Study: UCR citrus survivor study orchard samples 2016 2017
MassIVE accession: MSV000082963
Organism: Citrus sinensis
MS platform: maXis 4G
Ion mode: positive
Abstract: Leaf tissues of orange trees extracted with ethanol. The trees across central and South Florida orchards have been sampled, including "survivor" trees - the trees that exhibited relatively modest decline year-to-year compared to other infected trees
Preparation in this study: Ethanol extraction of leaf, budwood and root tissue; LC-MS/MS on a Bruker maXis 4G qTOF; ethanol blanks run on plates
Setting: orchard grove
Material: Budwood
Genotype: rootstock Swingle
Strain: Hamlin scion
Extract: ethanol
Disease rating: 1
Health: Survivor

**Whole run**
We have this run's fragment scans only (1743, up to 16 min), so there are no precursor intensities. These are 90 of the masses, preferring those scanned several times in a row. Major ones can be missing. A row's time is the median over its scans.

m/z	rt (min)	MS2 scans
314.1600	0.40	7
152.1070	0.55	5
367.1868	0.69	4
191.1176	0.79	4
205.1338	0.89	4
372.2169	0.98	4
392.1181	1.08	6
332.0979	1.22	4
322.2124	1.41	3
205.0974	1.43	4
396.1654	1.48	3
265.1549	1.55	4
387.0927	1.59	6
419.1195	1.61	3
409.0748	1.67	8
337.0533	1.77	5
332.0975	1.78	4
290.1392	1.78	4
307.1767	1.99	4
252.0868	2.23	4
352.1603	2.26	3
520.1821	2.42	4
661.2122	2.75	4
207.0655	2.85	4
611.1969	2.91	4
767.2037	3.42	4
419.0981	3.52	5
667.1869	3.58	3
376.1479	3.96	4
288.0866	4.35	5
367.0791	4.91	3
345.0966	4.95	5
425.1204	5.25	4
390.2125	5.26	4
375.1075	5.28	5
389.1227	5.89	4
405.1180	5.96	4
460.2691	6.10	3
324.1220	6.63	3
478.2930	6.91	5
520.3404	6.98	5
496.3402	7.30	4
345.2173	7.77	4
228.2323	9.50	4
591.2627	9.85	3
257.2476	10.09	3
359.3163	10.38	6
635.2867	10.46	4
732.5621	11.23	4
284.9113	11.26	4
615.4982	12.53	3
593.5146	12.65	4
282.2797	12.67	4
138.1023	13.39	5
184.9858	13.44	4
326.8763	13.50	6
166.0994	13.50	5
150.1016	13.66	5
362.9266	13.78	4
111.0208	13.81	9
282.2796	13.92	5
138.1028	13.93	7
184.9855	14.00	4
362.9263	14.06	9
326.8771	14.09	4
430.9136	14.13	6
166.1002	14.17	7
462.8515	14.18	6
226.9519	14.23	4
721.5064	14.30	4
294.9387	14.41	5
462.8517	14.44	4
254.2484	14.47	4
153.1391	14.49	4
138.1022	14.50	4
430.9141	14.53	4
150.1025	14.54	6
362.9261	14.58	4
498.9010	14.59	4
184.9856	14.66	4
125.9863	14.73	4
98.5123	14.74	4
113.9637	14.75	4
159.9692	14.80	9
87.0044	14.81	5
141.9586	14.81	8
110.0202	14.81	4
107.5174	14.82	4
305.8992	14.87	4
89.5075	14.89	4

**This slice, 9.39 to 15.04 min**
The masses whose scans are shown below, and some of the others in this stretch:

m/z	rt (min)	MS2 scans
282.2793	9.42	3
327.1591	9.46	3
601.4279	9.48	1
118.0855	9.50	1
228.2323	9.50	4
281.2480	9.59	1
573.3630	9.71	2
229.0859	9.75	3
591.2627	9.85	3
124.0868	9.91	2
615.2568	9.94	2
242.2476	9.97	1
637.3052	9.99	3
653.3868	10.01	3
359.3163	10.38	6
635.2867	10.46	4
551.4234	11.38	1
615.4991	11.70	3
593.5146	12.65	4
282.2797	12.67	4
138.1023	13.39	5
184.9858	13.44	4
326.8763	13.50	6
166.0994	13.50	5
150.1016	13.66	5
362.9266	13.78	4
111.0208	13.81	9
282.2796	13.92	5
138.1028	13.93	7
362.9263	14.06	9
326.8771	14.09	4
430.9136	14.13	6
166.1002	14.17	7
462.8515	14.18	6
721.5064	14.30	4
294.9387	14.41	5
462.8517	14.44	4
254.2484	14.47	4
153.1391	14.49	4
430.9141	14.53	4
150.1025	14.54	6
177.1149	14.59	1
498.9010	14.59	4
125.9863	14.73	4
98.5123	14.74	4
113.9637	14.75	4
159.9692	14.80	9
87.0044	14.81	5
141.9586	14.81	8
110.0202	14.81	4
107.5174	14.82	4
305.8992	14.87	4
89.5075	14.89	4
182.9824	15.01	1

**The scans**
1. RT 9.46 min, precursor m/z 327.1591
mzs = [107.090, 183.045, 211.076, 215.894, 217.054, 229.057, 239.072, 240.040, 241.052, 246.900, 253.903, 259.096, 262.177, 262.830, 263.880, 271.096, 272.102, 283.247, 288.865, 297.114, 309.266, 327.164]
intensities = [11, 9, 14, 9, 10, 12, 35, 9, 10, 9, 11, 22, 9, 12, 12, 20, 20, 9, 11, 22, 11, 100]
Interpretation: Formula candidates: C20H23O4+ 0.68. The first would be C20H22O4 as [M+H]+. Assuming C20H23O4+: fragments: 297.114 C18H17O4+, 271.096 C16H15O4+, 259.096 C15H15O4+, 239.072 C15H11O3+, 211.076 C14H11O2+, 183.045 C12H7O2+. Losses from the precursor: C4H8 to 271.096, C5H8 to 259.096.

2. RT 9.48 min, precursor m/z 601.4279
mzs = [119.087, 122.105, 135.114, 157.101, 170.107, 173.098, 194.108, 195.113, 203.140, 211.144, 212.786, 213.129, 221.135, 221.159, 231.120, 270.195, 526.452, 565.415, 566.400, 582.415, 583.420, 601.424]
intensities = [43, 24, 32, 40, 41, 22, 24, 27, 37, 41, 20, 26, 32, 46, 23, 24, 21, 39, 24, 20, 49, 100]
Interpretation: Best ion formula, uncertain: C40H57O4+. A better scan would help confirm this.

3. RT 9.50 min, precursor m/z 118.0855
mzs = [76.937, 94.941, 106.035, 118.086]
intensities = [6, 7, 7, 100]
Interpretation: Best ion formula, uncertain: C5H12NO2+.

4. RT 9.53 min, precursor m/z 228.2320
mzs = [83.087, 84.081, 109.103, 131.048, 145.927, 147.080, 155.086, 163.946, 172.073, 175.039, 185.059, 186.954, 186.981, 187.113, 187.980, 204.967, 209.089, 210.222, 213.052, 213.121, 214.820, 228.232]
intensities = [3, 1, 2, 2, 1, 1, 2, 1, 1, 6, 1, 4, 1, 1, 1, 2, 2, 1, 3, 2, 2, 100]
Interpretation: Best ion formula, uncertain: C14H30NO+.

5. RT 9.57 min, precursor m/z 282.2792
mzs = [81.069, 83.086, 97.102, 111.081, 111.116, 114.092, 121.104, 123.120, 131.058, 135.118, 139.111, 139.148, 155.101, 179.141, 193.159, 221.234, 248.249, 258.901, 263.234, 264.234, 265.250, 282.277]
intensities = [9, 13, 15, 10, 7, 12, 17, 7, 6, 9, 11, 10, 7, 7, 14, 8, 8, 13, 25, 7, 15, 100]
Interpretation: Best ion formula, uncertain: C18H36NO+.

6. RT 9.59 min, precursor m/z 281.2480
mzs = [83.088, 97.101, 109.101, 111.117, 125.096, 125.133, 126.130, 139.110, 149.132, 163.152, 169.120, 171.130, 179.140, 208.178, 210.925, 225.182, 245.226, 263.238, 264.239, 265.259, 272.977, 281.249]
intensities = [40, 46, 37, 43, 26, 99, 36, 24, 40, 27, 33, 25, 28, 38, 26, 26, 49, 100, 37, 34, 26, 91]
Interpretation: Composition C18H33O2+; not identified further. Some main peaks are unassigned, so the spectrum may be mixed.

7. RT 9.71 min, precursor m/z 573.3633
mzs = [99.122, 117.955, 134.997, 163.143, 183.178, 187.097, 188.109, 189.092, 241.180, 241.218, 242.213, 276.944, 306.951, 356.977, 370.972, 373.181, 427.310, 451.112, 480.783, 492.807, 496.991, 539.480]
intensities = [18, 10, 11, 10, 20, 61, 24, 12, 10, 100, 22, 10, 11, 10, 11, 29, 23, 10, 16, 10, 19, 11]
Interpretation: Best ion formula, uncertain: C30H53O10+. A better scan would help confirm this. Some main peaks are unassigned, so the spectrum may be mixed.

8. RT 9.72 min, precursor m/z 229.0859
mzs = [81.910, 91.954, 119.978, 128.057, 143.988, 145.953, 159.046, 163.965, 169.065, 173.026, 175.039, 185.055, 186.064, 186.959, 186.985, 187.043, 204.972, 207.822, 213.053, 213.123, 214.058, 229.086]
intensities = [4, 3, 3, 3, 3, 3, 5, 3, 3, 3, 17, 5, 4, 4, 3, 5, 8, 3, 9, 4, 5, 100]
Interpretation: Composition C14H13O3+; not identified further.

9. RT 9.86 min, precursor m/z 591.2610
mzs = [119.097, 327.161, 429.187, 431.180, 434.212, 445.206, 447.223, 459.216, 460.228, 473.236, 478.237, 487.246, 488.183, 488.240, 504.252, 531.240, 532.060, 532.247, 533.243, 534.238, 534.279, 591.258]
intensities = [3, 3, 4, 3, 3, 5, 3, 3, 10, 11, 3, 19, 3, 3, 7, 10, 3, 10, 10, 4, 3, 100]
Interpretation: Losses from the precursor: C2H4O2 to 531.240, C5H8O4 to 459.216, C6H10O4 to 445.206.

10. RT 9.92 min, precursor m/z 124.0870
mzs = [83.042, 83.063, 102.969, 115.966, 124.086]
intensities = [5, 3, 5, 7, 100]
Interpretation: Best ion formula, uncertain: C6H10N3+. A better scan would help confirm this.

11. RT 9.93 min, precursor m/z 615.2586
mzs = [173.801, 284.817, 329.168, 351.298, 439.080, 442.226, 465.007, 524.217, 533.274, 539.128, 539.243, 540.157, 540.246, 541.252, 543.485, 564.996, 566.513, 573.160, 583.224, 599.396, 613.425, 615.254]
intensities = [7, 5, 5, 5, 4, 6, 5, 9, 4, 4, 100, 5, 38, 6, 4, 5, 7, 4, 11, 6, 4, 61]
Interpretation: Best ion formula, uncertain: C34H40NaO9+. A better scan would help confirm this.
Peak assignments: 615.254 C34H40NaO9+ (precursor); 541.252 C32H38NaO6+ (loss of C2H2O3)

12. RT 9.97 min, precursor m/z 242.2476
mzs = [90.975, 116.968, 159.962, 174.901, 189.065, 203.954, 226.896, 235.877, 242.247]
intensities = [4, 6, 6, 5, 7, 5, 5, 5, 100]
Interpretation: Best ion formula, uncertain: C15H32NO+. A better scan would help confirm this.

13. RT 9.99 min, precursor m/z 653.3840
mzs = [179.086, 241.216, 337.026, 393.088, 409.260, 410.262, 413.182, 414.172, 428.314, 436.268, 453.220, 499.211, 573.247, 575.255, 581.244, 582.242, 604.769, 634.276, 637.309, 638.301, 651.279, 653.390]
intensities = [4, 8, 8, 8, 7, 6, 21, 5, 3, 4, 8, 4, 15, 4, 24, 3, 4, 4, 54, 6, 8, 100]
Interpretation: Composition C33H58NaO11+; not identified further. A better scan would help confirm this.

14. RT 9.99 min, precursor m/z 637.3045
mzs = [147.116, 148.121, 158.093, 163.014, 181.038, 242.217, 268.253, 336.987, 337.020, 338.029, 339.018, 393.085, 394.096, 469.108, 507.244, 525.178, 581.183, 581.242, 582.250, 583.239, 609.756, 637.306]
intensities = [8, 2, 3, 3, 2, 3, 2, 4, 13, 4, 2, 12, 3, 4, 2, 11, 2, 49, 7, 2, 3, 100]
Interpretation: Best ion formula, uncertain: C23H46N6NaO13+.
Peak assignments: 637.306 C23H46N6NaO13+ (precursor); 581.242 C19H38N6NaO13+ (loss of C4H8); 525.178 C15H30N6NaO13+ (loss of C8H16); 147.116 C11H15+
Structure candidates for C23H46N6O13 [M+Na]+, most likely first: Neomycin, NCC1OC(OC2C(CO)OC(OC3C(O)C(N)CC(N)C3OC3OC(CN)C(O)C(O)C3N)C2O)C(N)C(O)C1O, p=0.10; something else, p=0.90

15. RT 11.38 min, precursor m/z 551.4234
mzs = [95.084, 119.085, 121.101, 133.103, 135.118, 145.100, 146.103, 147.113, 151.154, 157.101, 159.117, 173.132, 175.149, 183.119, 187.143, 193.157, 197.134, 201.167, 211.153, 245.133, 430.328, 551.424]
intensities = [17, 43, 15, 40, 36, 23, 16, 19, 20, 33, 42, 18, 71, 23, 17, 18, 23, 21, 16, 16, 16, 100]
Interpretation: Composition C40H55O+; not identified further. Likely class: Prenol lipids.
Peak assignments: 551.424 C40H55O+ (precursor); 245.133 C19H17+; 197.134 C15H17+; 193.157 C13H21O+; 175.149 C13H19+; 173.132 C13H17+; 159.117 C12H15+; 157.101 C12H13+; 145.100 C11H13+; 135.118 C10H15+; 121.101 C9H13+; 119.085 C9H11+; 95.084 C7H11+
Structure candidates for C40H56O2 [M+H-H2O]+, most likely first: Lutein, CC(C=CC=C(C)C=CC1=C(C)CC(O)CC1(C)C)=CC=CC=C(C)C=CC=C(C)C=CC1C(C)=CC(O)CC1(C)C, p=0.25; something else, p=0.75

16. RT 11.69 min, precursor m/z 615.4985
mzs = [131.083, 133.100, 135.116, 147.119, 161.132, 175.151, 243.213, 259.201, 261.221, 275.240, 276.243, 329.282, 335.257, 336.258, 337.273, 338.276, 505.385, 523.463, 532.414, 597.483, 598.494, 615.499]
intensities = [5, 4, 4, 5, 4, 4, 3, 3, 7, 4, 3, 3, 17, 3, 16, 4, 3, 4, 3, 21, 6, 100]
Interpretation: C39H67O5+; most likely C39H66O5 as [M+H]+. No structure assigned.
Peak assignments: 615.499 C39H67O5+ (precursor); 597.483 C39H65O4+ (loss of H2O); 505.385 C31H53O5+ (loss of C8H14); 337.273 C21H37O3+; 335.257 C21H35O3+; 329.282 C23H37O+; 261.221 C18H29O+; 243.213 C18H27+; 161.132 C12H17+; 135.116 C10H15+; 133.100 C10H13+

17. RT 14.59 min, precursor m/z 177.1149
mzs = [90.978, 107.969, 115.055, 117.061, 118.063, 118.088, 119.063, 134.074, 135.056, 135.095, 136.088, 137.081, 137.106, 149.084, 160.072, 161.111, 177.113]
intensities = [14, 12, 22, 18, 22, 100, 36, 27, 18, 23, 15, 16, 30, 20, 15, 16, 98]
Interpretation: Losses from the precursor: C2H4 to 149.084.

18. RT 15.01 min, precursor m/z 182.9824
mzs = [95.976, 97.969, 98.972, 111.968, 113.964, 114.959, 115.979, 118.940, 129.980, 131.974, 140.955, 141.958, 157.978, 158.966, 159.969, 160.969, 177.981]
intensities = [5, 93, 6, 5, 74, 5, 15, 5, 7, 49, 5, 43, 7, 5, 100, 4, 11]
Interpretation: Reads as inorganic or metal-containing ion.

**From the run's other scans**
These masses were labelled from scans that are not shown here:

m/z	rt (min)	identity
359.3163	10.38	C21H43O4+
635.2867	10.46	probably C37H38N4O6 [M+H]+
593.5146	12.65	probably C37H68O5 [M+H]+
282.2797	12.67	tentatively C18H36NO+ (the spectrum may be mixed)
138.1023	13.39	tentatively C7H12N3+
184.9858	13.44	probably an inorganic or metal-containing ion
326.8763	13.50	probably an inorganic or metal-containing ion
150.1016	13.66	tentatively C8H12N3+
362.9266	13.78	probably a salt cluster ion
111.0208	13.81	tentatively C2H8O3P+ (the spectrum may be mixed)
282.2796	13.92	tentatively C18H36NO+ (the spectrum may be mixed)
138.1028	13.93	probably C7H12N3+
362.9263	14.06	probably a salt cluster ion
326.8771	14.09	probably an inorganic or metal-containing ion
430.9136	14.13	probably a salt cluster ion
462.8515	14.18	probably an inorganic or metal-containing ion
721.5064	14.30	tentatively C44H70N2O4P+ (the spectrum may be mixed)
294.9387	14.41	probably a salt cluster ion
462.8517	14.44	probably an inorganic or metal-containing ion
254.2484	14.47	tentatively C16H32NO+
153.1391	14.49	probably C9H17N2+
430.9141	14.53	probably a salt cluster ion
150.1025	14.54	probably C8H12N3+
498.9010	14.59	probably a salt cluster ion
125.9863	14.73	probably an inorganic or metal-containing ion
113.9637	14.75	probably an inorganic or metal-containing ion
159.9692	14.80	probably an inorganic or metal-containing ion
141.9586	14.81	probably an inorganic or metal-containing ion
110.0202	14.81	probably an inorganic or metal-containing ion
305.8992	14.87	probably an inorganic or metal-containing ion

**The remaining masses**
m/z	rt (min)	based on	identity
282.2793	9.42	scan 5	tentatively C18H36NO+
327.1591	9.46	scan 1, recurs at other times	unknown (perhaps background, or a peak's tail)
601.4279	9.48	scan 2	tentatively C40H57O4+
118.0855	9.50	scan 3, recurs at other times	tentatively C5H12NO2+ (perhaps background, or a peak's tail)
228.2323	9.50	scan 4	tentatively C14H30NO+
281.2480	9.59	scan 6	probably C18H33O2+ (the spectrum may be mixed)
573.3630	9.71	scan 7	tentatively C30H53O10+ (the spectrum may be mixed)
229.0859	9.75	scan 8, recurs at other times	probably C14H13O3+ (perhaps background, or a peak's tail)
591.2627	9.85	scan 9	unknown
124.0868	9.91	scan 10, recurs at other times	tentatively C6H10N3+ (perhaps background, or a peak's tail)
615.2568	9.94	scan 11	tentatively C34H40NaO9+
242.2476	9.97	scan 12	tentatively C15H32NO+
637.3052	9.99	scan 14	tentatively C23H46N6NaO13+
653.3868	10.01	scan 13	probably C33H58NaO11+
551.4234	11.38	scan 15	C40H55O+
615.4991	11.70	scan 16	probably C39H66O5 [M+H]+
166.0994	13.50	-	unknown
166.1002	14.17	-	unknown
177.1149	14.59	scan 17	unknown
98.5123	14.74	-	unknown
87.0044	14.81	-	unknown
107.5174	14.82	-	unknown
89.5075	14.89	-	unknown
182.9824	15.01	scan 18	probably an inorganic or metal-containing ion